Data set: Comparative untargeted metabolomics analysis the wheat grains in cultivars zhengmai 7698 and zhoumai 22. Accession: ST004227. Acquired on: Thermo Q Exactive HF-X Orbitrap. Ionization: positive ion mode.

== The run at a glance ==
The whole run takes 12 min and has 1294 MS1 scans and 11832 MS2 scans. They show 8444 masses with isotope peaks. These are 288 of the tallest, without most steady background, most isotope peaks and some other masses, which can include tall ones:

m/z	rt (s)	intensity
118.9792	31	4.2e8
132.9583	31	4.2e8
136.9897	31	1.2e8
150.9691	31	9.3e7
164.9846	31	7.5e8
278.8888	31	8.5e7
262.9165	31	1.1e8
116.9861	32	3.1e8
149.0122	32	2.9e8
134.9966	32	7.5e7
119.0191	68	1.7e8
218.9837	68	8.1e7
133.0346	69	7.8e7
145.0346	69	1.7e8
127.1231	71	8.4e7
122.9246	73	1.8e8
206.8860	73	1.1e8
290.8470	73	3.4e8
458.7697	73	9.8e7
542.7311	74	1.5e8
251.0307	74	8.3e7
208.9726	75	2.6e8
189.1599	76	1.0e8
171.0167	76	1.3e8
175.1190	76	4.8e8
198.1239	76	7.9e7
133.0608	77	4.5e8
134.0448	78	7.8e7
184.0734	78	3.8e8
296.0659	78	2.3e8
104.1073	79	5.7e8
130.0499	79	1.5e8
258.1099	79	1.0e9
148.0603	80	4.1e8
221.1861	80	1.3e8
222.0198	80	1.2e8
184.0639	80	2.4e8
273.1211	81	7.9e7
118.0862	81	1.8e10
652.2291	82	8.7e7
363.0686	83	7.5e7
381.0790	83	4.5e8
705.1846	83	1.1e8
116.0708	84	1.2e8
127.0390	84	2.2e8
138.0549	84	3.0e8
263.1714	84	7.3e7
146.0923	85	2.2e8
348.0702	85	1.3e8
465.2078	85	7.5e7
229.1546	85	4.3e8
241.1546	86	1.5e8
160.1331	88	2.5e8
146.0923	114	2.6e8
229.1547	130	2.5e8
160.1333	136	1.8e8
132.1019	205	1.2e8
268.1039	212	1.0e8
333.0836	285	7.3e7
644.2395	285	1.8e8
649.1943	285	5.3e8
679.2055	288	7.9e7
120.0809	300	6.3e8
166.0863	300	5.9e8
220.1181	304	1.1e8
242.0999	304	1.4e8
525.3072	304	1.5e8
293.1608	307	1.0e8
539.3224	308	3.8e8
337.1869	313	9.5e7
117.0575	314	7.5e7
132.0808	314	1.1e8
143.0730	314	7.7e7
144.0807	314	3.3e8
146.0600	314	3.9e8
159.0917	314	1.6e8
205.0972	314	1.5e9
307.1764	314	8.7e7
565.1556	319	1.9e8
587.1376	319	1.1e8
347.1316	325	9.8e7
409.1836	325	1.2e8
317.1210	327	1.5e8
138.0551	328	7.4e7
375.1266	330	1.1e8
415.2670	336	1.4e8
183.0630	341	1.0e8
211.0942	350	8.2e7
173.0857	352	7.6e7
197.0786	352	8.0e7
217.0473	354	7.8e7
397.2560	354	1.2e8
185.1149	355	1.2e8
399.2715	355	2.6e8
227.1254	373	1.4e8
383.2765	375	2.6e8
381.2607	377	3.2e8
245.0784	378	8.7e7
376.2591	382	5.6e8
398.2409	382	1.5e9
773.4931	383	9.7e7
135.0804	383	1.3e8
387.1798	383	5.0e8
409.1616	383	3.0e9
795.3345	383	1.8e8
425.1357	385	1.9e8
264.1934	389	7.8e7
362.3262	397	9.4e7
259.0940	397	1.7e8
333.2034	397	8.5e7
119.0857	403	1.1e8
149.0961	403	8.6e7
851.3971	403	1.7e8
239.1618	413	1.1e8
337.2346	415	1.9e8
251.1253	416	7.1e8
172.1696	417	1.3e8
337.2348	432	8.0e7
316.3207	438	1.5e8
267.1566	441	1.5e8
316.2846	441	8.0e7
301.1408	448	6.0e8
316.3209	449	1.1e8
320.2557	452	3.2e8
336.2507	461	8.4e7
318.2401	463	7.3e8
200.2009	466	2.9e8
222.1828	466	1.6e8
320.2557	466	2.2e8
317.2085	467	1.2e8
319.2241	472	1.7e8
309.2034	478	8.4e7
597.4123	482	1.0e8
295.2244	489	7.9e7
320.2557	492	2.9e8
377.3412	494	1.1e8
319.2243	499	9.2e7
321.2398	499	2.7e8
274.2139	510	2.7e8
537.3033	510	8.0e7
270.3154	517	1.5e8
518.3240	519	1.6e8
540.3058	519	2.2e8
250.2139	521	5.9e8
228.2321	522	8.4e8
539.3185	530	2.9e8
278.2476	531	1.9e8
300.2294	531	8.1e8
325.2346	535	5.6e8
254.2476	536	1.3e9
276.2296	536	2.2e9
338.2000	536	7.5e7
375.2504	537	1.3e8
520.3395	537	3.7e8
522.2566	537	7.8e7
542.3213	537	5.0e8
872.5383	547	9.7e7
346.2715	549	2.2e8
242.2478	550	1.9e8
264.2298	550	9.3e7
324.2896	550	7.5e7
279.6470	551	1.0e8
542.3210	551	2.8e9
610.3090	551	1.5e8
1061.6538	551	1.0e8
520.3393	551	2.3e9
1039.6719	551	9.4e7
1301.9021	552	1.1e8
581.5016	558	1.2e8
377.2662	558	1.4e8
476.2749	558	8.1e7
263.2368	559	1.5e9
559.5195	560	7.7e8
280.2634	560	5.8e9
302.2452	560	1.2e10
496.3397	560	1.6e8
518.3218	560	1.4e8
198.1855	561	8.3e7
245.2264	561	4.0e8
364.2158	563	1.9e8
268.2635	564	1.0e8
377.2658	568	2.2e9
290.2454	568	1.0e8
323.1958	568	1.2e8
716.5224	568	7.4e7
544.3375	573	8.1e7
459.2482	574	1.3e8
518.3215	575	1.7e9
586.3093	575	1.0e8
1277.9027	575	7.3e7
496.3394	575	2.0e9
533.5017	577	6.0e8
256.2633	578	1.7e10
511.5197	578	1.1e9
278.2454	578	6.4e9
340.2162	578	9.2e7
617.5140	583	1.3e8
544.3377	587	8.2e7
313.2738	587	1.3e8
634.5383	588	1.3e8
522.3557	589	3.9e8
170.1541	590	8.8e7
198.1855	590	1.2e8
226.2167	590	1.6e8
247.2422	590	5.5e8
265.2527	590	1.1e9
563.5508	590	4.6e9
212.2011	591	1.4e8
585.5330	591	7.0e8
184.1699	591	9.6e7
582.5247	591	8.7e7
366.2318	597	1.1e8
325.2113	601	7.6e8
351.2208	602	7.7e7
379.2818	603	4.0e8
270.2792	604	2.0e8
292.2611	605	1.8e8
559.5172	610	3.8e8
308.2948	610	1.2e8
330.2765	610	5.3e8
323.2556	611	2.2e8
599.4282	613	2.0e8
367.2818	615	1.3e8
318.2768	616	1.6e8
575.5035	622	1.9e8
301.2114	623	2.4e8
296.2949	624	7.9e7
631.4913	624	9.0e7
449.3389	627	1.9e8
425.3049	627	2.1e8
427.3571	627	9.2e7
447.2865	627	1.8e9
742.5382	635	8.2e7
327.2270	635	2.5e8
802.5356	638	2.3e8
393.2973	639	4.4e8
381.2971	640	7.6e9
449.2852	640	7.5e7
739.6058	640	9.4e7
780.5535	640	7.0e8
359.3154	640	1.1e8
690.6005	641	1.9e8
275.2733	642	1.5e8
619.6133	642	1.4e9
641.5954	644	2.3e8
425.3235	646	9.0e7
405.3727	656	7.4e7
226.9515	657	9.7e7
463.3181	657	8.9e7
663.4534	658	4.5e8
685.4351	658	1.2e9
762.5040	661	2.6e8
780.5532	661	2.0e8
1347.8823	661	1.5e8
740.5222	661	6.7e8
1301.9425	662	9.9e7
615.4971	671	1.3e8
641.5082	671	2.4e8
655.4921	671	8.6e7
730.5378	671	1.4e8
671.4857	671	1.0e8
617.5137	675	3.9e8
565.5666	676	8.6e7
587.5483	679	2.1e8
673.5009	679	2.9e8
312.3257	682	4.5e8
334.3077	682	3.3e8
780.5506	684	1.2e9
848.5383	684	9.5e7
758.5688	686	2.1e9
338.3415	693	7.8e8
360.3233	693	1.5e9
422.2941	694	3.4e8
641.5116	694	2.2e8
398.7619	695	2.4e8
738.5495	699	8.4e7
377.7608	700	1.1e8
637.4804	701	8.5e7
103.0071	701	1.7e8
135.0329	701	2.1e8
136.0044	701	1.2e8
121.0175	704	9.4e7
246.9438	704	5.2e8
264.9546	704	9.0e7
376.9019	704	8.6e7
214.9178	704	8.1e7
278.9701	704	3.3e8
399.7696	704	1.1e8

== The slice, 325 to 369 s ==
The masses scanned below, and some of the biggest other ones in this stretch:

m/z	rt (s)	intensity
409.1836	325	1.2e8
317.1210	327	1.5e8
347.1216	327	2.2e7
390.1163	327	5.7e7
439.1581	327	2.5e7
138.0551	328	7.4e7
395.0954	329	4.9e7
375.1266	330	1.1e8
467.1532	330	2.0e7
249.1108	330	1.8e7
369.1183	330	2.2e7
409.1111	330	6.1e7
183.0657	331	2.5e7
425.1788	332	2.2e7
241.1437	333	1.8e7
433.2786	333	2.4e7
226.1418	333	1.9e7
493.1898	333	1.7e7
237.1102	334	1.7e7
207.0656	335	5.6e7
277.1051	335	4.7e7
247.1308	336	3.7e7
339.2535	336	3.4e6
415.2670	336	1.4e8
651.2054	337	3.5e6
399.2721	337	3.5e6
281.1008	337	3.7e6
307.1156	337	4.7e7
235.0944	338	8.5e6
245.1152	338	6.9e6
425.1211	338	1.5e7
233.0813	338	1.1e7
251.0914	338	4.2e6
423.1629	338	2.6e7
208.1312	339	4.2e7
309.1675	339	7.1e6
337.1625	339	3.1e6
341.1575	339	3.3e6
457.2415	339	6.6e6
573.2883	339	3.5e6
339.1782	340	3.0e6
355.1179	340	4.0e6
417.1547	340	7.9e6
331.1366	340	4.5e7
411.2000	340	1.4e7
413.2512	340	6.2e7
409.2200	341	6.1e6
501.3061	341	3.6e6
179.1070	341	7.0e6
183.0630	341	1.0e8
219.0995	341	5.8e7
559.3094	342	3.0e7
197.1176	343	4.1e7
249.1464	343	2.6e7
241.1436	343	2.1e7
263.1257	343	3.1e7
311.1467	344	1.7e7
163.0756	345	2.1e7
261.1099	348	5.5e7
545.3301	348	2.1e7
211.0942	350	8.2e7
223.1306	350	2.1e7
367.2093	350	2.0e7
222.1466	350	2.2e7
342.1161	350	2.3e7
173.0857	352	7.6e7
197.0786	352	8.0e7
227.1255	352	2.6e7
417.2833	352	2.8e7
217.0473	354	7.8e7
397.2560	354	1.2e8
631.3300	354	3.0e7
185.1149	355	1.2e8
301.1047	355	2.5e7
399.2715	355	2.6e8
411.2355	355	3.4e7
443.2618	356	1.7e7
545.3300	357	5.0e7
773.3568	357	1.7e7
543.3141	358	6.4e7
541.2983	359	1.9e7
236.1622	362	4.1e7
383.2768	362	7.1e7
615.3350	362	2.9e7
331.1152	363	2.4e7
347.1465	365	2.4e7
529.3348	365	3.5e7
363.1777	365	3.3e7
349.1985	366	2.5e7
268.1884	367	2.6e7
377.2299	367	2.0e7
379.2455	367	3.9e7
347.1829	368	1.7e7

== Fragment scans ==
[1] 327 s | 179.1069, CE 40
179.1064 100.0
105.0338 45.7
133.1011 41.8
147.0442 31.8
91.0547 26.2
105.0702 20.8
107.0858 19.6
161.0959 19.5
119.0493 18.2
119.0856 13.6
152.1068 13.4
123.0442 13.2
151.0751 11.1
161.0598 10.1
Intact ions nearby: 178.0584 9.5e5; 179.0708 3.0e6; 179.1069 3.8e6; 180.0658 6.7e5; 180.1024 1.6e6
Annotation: Composition C11H15O2+; not identified further. Estimated probability 1.00.
Annotated peaks:
  179.1064 precursor
  161.0959 C11H13O+ (loss of H2O)
  151.0751 C9H11O2+ (loss of C2H4)
  133.1011 C10H13+ (loss of CH2O2)
  123.0442 C7H7O2+ (loss of C4H8)
  119.0856 C9H11+ (loss of C2H4O2)
  119.0493 C8H7O+ (loss of C3H8O)
  107.0858 C8H11+ (loss of C3H4O2)
  105.0702 C8H9+ (loss of C3H6O2)
  105.0338 C7H5O+ (loss of C4H10O)
  91.0547 C7H7+ (loss of C4H8O2)

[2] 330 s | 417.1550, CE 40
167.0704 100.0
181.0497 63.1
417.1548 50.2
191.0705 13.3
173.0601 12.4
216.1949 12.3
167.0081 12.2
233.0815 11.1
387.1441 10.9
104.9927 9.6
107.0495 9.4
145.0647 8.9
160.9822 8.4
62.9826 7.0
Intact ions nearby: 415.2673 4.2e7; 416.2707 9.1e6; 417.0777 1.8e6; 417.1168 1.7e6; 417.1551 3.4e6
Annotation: Composition C22H25O8+; not identified further. Estimated probability 0.98. Likely class: Furanoid lignans.
Annotated peaks:
  417.1548 precursor
  387.1441 C21H23O7+ (loss of CH2O)
  233.0815 C13H13O4+
  191.0705 C11H11O3+
  181.0497 C9H9O4+
  173.0601 C11H9O2+
  167.0704 C9H11O3+
  145.0647 C10H9O+
  107.0495 C7H7O+

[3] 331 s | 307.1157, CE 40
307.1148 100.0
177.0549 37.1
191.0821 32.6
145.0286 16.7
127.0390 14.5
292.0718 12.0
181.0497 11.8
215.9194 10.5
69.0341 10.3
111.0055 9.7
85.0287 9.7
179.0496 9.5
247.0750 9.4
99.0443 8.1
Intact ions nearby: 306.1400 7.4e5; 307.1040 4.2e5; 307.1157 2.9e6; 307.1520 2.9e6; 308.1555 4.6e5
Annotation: Composition C14H20NaO6+; not identified further. Another ion of the same compound would help confirm this. Estimated probability 0.92.
Annotated peaks:
  307.1148 precursor
  181.0497 C9H9O4+
  179.0496 C13H7O+
  177.0549 C10H9O3+
  145.0286 C9H5O2+
  127.0390 C6H7O3+
  111.0055 C3H4NaO3+
  99.0443 C5H7O2+
  85.0287 C4H5O2+
  69.0341 C4H5O+

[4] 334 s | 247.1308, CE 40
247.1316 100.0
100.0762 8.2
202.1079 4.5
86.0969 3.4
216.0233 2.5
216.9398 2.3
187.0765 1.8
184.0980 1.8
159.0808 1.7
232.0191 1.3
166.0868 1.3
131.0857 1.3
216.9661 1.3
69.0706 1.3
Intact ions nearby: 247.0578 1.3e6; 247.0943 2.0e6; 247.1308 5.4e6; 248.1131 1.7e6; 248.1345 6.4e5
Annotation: Low-mass fragments fit 100.0762 C5H10NO+, 86.0969 C5H12N+, 69.0706 C5H9+. Commonly read as 86.0969 (leucine or isoleucine immonium), though other structures fit. Formula: undetermined. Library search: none.

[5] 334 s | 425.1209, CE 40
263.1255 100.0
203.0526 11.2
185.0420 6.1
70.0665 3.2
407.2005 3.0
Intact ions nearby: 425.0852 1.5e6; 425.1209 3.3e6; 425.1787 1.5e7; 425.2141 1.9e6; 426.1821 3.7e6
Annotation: Ion formula probably C21H22NaO8+. Another ion of the same compound would help confirm this. The spectrum may be mixed.

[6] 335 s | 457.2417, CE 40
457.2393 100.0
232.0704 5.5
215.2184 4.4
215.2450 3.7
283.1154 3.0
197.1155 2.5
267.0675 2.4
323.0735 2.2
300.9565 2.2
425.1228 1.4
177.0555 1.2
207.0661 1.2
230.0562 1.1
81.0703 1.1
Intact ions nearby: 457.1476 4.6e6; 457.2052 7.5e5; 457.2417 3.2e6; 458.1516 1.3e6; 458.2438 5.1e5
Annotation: Low-mass fragments fit 81.0703 C6H9+. Formula: undetermined. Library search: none. The spectrum may be mixed.

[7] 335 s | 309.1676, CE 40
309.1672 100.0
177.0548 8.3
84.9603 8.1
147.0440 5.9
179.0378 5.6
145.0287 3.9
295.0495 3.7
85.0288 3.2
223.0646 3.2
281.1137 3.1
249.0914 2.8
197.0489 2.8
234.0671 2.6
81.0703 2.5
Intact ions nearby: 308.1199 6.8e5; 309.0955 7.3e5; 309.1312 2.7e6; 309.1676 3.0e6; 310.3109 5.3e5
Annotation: Composition C15H26NaO5+; not identified further. A better scan would help confirm this. The spectrum may be mixed.

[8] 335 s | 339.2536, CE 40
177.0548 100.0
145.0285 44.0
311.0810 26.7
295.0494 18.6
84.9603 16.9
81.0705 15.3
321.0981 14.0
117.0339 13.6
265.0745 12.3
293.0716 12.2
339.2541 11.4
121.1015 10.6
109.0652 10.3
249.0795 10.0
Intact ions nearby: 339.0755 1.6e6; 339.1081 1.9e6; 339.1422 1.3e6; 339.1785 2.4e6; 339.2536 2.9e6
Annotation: Composition C20H35O4+; not identified further. Another ion of the same compound would help confirm this. The spectrum may be mixed.

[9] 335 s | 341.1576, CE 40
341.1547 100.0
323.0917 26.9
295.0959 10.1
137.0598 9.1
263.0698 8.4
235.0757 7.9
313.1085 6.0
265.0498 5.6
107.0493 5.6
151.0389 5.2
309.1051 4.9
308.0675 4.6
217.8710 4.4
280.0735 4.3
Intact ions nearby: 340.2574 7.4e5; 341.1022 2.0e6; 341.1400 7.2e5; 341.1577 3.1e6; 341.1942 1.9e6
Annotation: Likely calcium adduct ion: CaC15H29N2O2S+. Estimated probability 0.52. The spectrum may be mixed.

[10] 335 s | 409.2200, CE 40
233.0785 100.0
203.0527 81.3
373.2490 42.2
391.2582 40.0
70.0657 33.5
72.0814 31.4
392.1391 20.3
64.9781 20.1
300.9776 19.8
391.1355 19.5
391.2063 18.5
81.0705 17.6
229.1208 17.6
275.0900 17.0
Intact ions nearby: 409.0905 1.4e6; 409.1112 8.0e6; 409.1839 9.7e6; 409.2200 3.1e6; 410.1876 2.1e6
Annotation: Low-mass fragments fit 81.0705 C6H9+, 72.0814 C4H10N+, 70.0657 C4H8N+. Commonly read as 70.0657 (proline immonium), though other structures fit. Formula: undetermined. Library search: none. The spectrum may be mixed.

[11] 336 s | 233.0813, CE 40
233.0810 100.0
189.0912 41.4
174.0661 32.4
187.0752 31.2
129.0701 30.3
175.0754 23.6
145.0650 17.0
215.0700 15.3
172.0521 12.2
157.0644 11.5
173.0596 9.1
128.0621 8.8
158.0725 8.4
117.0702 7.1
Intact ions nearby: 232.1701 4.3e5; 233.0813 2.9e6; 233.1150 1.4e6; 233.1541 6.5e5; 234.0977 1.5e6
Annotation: Ion C13H13O4+, likely [M+H]+ of C13H12O4; structure open. Estimated probability 0.73.
Annotated peaks:
  233.0810 precursor
  215.0700 C13H11O3+ (loss of H2O)
  189.0912 C12H13O2+ (loss of CO2)
  187.0752 C12H11O2+ (loss of CH2O2)
  175.0754 C11H11O2+ (loss of C2H2O2)
  173.0596 C11H9O2+ (loss of C2H4O2)
  172.0521 C11H8O2+•
  158.0725 C11H10O+•
  157.0644 C11H9O+ (loss of C2H4O3)
  145.0650 C10H9O+ (loss of C3H4O3)
  129.0701 C10H9+
  128.0621 C10H8+•
  117.0702 C9H9+

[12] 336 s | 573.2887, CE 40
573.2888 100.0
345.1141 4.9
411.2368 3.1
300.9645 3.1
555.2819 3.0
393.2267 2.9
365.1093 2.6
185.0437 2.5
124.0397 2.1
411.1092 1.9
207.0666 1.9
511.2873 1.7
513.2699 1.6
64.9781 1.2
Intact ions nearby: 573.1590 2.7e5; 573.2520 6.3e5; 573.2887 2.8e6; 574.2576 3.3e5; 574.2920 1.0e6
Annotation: Ion formula probably C26H46NaO12+.

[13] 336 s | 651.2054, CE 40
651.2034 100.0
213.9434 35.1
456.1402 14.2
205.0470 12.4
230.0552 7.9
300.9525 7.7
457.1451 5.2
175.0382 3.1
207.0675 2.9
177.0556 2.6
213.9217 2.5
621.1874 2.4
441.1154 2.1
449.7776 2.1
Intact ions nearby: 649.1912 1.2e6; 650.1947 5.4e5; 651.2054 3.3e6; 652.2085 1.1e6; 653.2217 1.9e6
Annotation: Ion formula probably C32H36NaO13+. A better scan would help confirm this.

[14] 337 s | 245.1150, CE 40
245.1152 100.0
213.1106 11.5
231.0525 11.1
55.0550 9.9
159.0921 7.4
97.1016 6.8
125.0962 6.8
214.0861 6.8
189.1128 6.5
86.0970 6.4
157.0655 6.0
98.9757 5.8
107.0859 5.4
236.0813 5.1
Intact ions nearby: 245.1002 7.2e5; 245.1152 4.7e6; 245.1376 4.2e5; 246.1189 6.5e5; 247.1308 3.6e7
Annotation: Low-mass fragments fit 107.0859 C8H11+, 97.1016 C7H13+, 86.0970 C5H12N+, 55.0550 C4H7+. Commonly read as 86.0970 (leucine or isoleucine immonium), though other structures fit. Formula: undetermined. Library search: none.

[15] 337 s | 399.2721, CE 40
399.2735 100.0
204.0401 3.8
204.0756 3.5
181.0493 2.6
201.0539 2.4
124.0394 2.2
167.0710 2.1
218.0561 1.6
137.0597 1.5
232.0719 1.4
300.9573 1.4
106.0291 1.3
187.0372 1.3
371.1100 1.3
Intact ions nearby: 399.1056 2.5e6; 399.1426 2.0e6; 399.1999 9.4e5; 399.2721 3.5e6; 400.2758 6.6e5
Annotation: Ion formula probably C20H40NaO6+. A better scan would help confirm this. The spectrum may be mixed.

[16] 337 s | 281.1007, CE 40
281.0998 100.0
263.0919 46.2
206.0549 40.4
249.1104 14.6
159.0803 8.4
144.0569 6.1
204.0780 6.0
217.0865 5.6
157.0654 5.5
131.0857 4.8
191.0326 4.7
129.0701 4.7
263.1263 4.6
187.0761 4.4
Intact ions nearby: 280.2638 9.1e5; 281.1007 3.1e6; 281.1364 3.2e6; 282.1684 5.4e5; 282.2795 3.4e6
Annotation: Mass differences fit H2O to 263.0919. Low-mass fragments fit 131.0857 C10H11+, 129.0701 C10H9+. Formula: undetermined. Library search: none. The spectrum may be mixed.

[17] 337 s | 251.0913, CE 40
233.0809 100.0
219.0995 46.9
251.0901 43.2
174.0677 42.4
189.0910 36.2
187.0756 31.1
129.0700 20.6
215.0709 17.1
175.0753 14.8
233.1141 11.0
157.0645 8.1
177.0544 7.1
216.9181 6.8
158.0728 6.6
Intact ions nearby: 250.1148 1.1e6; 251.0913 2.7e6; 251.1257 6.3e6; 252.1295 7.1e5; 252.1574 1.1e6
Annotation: Ion C13H15O5+, likely [M+H]+ of C13H14O5; structure open. Estimated probability 0.91.
Possible structures for C13H14O5 [M+H]+ (probability):
  Citrinin, CC1=C2C(=COC(C)C2C)C(=O)C(C(=O)O)=C1O (35%)
  other (65%)
Annotated peaks:
  251.0901 precursor
  233.0809 C13H13O4+ (loss of H2O)
  215.0709 C13H11O3+ (loss of 2 H2O)
  189.0910 C12H13O2+ (loss of CH2O3)
  187.0756 C12H11O2+ (loss of CH2O2 + H2O)
  177.0544 C10H9O3+ (loss of C3H6O2)
  175.0753 C11H11O2+ (loss of C2H4O3)
  174.0677 C11H10O2+•
  157.0645 C11H9O+ (loss of C2H6O4)
  129.0700 C10H9+

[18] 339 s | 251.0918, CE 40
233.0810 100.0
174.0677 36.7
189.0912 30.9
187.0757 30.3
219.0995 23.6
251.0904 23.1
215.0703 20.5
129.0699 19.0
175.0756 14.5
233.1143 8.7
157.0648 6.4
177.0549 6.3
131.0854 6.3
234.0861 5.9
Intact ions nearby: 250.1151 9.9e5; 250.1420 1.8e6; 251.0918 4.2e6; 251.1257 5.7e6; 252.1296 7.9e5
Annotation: Ion C13H15O5+, likely [M+H]+ of C13H14O5; structure open. Estimated probability 0.94.
Possible structures for C13H14O5 [M+H]+ (probability):
  Citrinin, CC1=C2C(=COC(C)C2C)C(=O)C(C(=O)O)=C1O (6%)
  Clearanol H, C=C1OC(=O)c2c(O)cc(OC)c(CO)c2C1C (4%)
  other (90%)
Annotated peaks:
  251.0904 precursor
  233.0810 C13H13O4+ (loss of H2O)
  215.0703 C13H11O3+ (loss of 2 H2O)
  189.0912 C12H13O2+ (loss of CH2O3)
  187.0757 C12H11O2+ (loss of CH2O2 + H2O)
  177.0549 C10H9O3+ (loss of C3H6O2)
  175.0756 C11H11O2+ (loss of C2H4O3)
  174.0677 C11H10O2+•
  157.0648 C11H9O+ (loss of C2H6O4)
  131.0854 C10H11+
  129.0699 C10H9+

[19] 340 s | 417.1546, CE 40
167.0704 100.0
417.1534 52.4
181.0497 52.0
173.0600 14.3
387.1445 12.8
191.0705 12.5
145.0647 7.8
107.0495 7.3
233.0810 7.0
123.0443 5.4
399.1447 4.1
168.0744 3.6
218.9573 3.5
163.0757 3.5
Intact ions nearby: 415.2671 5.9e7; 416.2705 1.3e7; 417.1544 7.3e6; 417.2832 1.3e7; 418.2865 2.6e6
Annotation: Composition C22H25O8+; not identified further. Estimated probability 0.99.
Possible structures for C22H26O9 [M+H-H2O]+ (probability):
  Ciwujiatone, COc1cc(C(=O)C2COC(c3cc(OC)c(O)c(OC)c3)C2CO)cc(OC)c1O (34%)
  other (66%)
Annotated peaks:
  417.1534 precursor
  399.1447 C22H23O7+ (loss of H2O)
  387.1445 C21H23O7+ (loss of CH2O)
  233.0810 C13H13O4+
  191.0705 C11H11O3+
  181.0497 C9H9O4+
  173.0600 C11H9O2+
  167.0704 C9H11O3+
  145.0647 C10H9O+
  123.0443 C7H7O2+
  107.0495 C7H7O+

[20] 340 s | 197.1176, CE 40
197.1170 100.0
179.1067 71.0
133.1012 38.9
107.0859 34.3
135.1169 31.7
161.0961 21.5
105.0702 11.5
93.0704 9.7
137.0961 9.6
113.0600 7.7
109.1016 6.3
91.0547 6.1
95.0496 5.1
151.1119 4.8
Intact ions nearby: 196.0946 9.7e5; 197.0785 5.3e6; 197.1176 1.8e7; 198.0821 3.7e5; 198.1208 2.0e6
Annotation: [M+H]+, C11H16O3, CC1(C)CC(O)CC2(C)OC(=O)C=C12, Loliolide [level 2]. (Organoheterocyclic compounds / Benzofurans).
Annotated peaks:
  197.1170 precursor
  179.1067 C11H15O2+ (loss of H2O)
  161.0961 C11H13O+ (loss of 2 H2O)
  151.1119 C10H15O+ (loss of CH2O2)
  137.0961 C9H13O+ (loss of C2H4O2)
  135.1169 C10H15+ (loss of CH2O3)
  133.1012 C10H13+ (loss of CH2O2 + H2O)
  113.0600 C6H9O2+ (loss of C5H8O)
  109.1016 C8H13+ (loss of C3H4O3)
  107.0859 C8H11+ (loss of C3H6O3)
  105.0702 C8H9+ (loss of C3H8O3)
  95.0496 C6H7O+
  93.0704 C7H9+
  91.0547 C7H7+

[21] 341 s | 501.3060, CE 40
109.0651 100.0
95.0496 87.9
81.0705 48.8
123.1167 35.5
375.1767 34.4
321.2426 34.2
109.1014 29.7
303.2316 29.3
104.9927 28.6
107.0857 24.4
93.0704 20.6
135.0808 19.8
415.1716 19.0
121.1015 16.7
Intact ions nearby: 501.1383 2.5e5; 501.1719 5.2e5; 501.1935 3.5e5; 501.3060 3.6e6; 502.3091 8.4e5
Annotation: Ion C26H45O9+, likely [M+H]+ of C26H44O9; structure open. Estimated probability 0.86.
Annotated peaks:
  321.2426 C20H33O3+
  303.2316 C20H31O2+
  135.0808 C9H11O+
  123.1167 C9H15+
  121.1015 C9H13+
  109.1014 C8H13+
  109.0651 C7H9O+
  107.0857 C8H11+
  95.0496 C6H7O+
  93.0704 C7H9+
  81.0705 C6H9+

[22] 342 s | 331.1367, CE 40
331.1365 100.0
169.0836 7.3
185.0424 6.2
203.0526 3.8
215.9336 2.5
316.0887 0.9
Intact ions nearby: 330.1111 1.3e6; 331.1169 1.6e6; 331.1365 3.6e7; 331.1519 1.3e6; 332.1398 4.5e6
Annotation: Ion C13H24NaO8+, likely [M+Na]+ of C13H24O8; structure open. Estimated probability 0.98. Likely class: Fatty Acyls.
Annotated peaks:
  331.1365 precursor
  203.0526 C6H12NaO6+
  185.0424 C6H10NaO5+
  169.0836 C7H14NaO3+

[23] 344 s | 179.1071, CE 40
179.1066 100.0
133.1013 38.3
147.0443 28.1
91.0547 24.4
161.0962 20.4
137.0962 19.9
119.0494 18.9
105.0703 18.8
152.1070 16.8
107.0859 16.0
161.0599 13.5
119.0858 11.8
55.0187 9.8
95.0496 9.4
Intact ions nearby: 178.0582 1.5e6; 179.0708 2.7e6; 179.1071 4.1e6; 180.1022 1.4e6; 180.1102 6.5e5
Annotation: Elutes with scan 20, and together they fit one molecule, C11H16O3, as [M+H]+ there and [M+H-H2O]+ here. That would make the ion C11H15O2+.
Possible structures (probability):
  Loliolide, CC1(C)CC(O)CC2(C)OC(=O)C=C12 as [M+H-H2O]+ (19%)
  4a,7-dimethyl-6,8a-dihydro-5H-chromen-2-one, CC1=CC2OC(=O)C=CC2(C)CC1 as [M+H]+ (4%)
  other (77%)
Annotated peaks:
  179.1066 precursor
  161.0962 C11H13O+ (loss of H2O)
  137.0962 C9H13O+ (loss of C2H2O)
  133.1013 C10H13+ (loss of CH2O2)
  119.0858 C9H11+ (loss of C2H4O2)
  119.0494 C8H7O+ (loss of C3H8O)
  107.0859 C8H11+ (loss of C3H4O2)
  105.0703 C8H9+ (loss of C3H6O2)
  95.0496 C6H7O+ (loss of C5H8O)
  91.0547 C7H7+ (loss of C4H8O2)
  55.0187 C3H3O+

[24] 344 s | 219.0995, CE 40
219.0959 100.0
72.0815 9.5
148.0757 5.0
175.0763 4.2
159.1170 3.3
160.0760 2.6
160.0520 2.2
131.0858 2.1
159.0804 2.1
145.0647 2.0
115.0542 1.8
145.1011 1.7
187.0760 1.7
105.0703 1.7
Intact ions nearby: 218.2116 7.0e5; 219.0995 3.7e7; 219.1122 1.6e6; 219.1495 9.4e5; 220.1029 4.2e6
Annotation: Appears at about the same time as scan 20, and the two masses fit one molecule, C11H16O3, as [M+H]+ there and [M+Na]+ here. Without that clue: Low-mass fragments fit 145.1011 C11H13+, 105.0703 C8H9+, 72.0815 C4H10N+. Formula: undetermined. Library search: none.

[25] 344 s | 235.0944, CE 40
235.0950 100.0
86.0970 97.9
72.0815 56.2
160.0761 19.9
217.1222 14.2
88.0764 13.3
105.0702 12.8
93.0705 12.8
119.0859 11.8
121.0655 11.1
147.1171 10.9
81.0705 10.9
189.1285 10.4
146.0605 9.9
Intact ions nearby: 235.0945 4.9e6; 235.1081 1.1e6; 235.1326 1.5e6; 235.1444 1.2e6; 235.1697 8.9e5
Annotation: Low-mass fragments fit 121.0655 C8H9O+, 119.0859 C9H11+, 105.0702 C8H9+, 93.0705 C7H9+, 88.0764 C4H10NO+, 86.0970 C5H12N+, 81.0705 C6H9+, 72.0815 C4H10N+. Commonly read as 86.0970 (leucine or isoleucine immonium), though other structures fit. Formula: undetermined. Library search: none. The spectrum may be mixed.

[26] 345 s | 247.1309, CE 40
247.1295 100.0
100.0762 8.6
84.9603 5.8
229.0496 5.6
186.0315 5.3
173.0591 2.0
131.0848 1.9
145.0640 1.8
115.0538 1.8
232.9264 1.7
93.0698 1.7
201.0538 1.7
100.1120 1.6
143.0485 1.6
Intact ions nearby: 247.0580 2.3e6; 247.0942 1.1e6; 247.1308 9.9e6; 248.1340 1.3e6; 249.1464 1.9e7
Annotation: Low-mass fragments fit 100.1120 C6H14N+, 100.0762 C5H10NO+, 93.0698 C7H9+. Formula: undetermined. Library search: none.

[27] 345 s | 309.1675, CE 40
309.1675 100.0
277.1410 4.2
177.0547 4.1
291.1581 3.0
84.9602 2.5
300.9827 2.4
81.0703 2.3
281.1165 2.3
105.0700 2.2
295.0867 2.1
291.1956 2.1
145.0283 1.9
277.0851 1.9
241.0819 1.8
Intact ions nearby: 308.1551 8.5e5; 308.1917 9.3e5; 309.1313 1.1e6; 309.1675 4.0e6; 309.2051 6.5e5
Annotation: Composition C15H26NaO5+; not identified further. A better scan would help confirm this.

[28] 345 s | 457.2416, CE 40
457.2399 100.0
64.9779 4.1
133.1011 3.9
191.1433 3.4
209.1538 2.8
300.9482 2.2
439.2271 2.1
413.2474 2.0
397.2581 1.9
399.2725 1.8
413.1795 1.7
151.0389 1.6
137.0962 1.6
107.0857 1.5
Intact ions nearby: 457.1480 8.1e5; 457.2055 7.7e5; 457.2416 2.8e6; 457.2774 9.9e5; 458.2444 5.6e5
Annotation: Ion formula probably C21H38NaO9+. This spectrum alone may not be enough to confirm it. Estimated probability 0.71. The spectrum may be mixed.
Annotated peaks:
  457.2399 precursor
  413.1795 C18H30NaO9+ (loss of C3H8)
  209.1538 C13H21O2+
  191.1433 C13H19O+
  151.0389 C8H7O3+
  137.0962 C9H13O+
  133.1011 C10H13+
  107.0857 C8H11+

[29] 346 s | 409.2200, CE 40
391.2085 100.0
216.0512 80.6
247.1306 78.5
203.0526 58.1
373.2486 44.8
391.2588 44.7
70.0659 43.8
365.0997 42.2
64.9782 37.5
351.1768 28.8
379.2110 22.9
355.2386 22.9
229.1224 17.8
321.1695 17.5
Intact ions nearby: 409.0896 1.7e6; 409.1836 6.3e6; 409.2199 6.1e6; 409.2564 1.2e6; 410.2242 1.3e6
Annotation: Low-mass fragments fit 70.0659 C4H8N+. Commonly read as 70.0659 (proline immonium), though other structures fit. Formula: undetermined. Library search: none. The spectrum may be mixed.

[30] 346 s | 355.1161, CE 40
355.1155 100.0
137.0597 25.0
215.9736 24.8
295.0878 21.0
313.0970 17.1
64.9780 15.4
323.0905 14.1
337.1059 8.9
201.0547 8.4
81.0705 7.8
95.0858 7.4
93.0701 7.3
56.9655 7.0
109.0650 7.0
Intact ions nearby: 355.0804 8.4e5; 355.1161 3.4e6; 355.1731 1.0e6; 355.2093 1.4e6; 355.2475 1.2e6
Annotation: Ion C18H20NaO6+, likely [M+Na]+ of C18H20O6; structure open. A better scan would help confirm this. Estimated probability 0.77. The spectrum may be mixed.
Annotated peaks:
  355.1155 precursor
  337.1059 C18H18NaO5+ (loss of H2O)
  323.0905 C17H16NaO5+ (loss of CH4O)
  201.0547 C12H9O3+
  137.0597 C8H9O2+
  109.0650 C7H9O+
  95.0858 C7H11+
  93.0701 C7H9+
  81.0705 C6H9+

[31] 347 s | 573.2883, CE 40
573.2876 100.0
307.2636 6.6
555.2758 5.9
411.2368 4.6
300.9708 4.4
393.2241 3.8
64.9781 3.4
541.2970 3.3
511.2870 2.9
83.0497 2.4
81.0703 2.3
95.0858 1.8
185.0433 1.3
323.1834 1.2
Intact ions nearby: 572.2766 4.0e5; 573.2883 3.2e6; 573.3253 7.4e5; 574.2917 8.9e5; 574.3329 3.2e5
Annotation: Ion C26H46NaO12+, likely [M+Na]+ of C26H46O12; structure open.

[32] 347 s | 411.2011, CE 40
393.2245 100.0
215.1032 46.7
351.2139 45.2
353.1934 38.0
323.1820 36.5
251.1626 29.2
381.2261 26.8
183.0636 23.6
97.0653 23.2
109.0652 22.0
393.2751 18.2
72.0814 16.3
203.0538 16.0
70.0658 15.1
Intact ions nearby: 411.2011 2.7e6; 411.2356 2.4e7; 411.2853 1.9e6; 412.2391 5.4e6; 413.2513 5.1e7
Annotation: Low-mass fragments fit 109.0652 C7H9O+, 97.0653 C6H9O+, 72.0814 C4H10N+, 70.0658 C4H8N+. Commonly read as 70.0658 (proline immonium), though other structures fit. Formula: undetermined. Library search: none. The spectrum may be mixed.

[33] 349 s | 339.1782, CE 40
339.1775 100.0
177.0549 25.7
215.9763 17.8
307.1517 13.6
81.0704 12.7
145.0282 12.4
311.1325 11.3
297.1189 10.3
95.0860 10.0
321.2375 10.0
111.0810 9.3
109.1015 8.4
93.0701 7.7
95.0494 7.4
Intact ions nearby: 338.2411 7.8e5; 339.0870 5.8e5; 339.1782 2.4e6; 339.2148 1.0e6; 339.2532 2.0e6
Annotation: Composition C16H28NaO6+; not identified further. Another ion of the same compound would help confirm this. Estimated probability 0.93.
Annotated peaks:
  339.1775 precursor
  307.1517 C15H24NaO5+ (loss of CH4O)
  177.0549 C10H9O3+
  145.0282 C9H5O2+
  111.0810 C7H11O+
  109.1015 C8H13+
  95.0860 C7H11+
  95.0494 C6H7O+
  93.0701 C7H9+
  81.0704 C6H9+

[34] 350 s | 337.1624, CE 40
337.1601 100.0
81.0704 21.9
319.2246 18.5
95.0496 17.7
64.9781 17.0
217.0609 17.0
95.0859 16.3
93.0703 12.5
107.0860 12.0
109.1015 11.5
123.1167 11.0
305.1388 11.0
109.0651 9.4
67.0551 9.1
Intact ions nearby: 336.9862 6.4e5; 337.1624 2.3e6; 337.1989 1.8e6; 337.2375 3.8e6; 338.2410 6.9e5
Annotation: Low-mass fragments fit 123.1167 C9H15+, 109.1015 C8H13+, 109.0651 C7H9O+, 107.0860 C8H11+, 95.0859 C7H11+, 95.0496 C6H7O+, 93.0703 C7H9+, 81.0704 C6H9+. Formula: undetermined. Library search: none. The spectrum may be mixed.

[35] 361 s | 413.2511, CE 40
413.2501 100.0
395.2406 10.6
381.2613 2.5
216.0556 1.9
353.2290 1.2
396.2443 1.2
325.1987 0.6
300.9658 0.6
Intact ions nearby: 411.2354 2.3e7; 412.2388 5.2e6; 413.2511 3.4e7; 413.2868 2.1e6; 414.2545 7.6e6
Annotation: Ion C20H38NaO7+, likely [M+Na]+ of C20H38O7; structure open. Estimated probability 0.96.
Annotated peaks:
  413.2501 precursor
  395.2406 C20H36NaO6+ (loss of H2O)
  325.1987 C16H30NaO5+ (loss of C4H8O2)

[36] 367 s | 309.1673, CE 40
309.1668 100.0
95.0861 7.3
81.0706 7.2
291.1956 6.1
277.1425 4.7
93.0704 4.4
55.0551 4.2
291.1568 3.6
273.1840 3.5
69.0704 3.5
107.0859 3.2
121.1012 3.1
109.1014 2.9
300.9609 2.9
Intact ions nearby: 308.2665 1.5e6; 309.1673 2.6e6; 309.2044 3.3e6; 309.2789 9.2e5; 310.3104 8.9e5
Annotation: Ion C15H26NaO5+, likely [M+Na]+ of C15H26O5; structure open. Estimated probability 0.80. The spectrum may be mixed.
Annotated peaks:
  309.1668 precursor
  291.1568 C15H24NaO4+ (loss of H2O)
  277.1425 C14H22NaO4+ (loss of CH4O)
  121.1012 C9H13+
  109.1014 C8H13+
  107.0859 C8H11+
  95.0861 C7H11+
  93.0704 C7H9+
  81.0706 C6H9+
  69.0704 C5H9+
  55.0551 C4H7+

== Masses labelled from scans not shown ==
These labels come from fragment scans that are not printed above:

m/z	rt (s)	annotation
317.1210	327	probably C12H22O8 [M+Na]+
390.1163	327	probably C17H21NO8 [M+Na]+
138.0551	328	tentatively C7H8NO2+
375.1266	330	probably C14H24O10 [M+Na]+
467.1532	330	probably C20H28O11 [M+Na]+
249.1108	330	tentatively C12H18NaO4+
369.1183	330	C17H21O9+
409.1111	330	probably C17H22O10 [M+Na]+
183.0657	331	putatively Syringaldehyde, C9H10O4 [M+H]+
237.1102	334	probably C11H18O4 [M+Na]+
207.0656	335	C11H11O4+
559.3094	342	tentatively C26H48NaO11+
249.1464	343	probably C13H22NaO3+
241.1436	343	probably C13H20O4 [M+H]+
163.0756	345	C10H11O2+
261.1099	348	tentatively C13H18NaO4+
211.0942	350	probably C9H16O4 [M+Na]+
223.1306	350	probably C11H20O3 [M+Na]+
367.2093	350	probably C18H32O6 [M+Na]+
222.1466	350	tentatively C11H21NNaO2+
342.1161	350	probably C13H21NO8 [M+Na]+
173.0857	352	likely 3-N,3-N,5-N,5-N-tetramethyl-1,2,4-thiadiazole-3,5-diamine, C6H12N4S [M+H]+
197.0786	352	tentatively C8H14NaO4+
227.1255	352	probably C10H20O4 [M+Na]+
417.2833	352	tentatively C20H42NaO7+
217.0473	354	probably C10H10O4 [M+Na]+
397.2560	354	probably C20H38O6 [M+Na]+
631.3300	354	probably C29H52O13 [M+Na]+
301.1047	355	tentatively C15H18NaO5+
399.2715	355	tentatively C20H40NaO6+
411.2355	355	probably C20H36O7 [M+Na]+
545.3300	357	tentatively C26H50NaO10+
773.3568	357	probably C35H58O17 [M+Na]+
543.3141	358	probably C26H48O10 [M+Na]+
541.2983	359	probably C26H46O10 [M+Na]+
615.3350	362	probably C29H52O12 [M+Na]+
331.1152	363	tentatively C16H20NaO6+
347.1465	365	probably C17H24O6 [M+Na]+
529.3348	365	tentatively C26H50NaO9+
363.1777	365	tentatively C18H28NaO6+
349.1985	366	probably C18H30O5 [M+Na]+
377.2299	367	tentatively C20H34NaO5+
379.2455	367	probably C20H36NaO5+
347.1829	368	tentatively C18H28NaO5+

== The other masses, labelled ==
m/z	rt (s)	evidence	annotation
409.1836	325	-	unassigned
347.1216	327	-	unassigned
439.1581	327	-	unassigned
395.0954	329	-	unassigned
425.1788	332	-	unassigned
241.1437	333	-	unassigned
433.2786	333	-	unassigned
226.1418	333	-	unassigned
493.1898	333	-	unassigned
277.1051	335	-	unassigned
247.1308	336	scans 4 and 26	unassigned
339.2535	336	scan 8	probably C20H35O4+ (the spectrum may be mixed)
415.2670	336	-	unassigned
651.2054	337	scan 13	tentatively C32H36NaO13+
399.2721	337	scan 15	tentatively C20H40NaO6+ (the spectrum may be mixed)
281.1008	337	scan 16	unassigned
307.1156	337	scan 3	probably C14H20NaO6+
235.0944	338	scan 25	unassigned
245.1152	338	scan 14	unassigned
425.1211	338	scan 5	tentatively C21H22NaO8+ (the spectrum may be mixed)
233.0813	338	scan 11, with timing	probably [M+H-H2O]+ of the molecule that gives 251.0914 (C13H14O5)
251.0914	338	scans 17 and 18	probably C13H14O5 [M+H]+
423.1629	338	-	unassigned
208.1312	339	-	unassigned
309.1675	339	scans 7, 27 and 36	probably C15H26O5 [M+Na]+ (the spectrum may be mixed)
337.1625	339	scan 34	unassigned
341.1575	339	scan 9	probably a calcium adduct ion
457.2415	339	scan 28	tentatively C21H38NaO9+ (the spectrum may be mixed)
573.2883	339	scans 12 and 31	probably C26H46O12 [M+Na]+
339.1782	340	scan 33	probably C16H28NaO6+
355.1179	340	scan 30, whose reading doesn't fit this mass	unassigned
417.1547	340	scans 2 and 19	C22H25O8+
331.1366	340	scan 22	probably C13H24O8 [M+Na]+
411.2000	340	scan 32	unassigned
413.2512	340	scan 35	probably C20H38O7 [M+Na]+
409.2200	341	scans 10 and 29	unassigned
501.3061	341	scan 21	probably C26H44O9 [M+H]+
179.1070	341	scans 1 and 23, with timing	probably [M+H-H2O]+ of the molecule that gives 197.1176 (putatively Loliolide)
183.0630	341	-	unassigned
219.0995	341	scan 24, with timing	probably [M+Na]+ of the molecule that gives 197.1176 (putatively Loliolide)
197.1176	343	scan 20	putatively Loliolide, C11H16O3 [M+H]+
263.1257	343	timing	probably [M+Na]+ of the molecule that gives 241.1436 (C13H20O4)
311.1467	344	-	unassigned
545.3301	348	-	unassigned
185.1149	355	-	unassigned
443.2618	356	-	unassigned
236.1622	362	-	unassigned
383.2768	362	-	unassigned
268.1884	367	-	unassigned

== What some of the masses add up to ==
- At 338 s, 2 masses probably come from one molecule, C13H14O5: 251.0914 [M+H]+ and 233.0813 [M+H-H2O]+.
- At 343 s, 3 masses probably come from one molecule, putatively Loliolide (C11H16O3): 197.1176 [M+H]+, 219.0995 [M+Na]+ and 179.1070 [M+H-H2O]+.
- At 343 s, 2 masses probably come from one molecule, C13H20O4: 241.1436 [M+H]+ and 263.1257 [M+Na]+.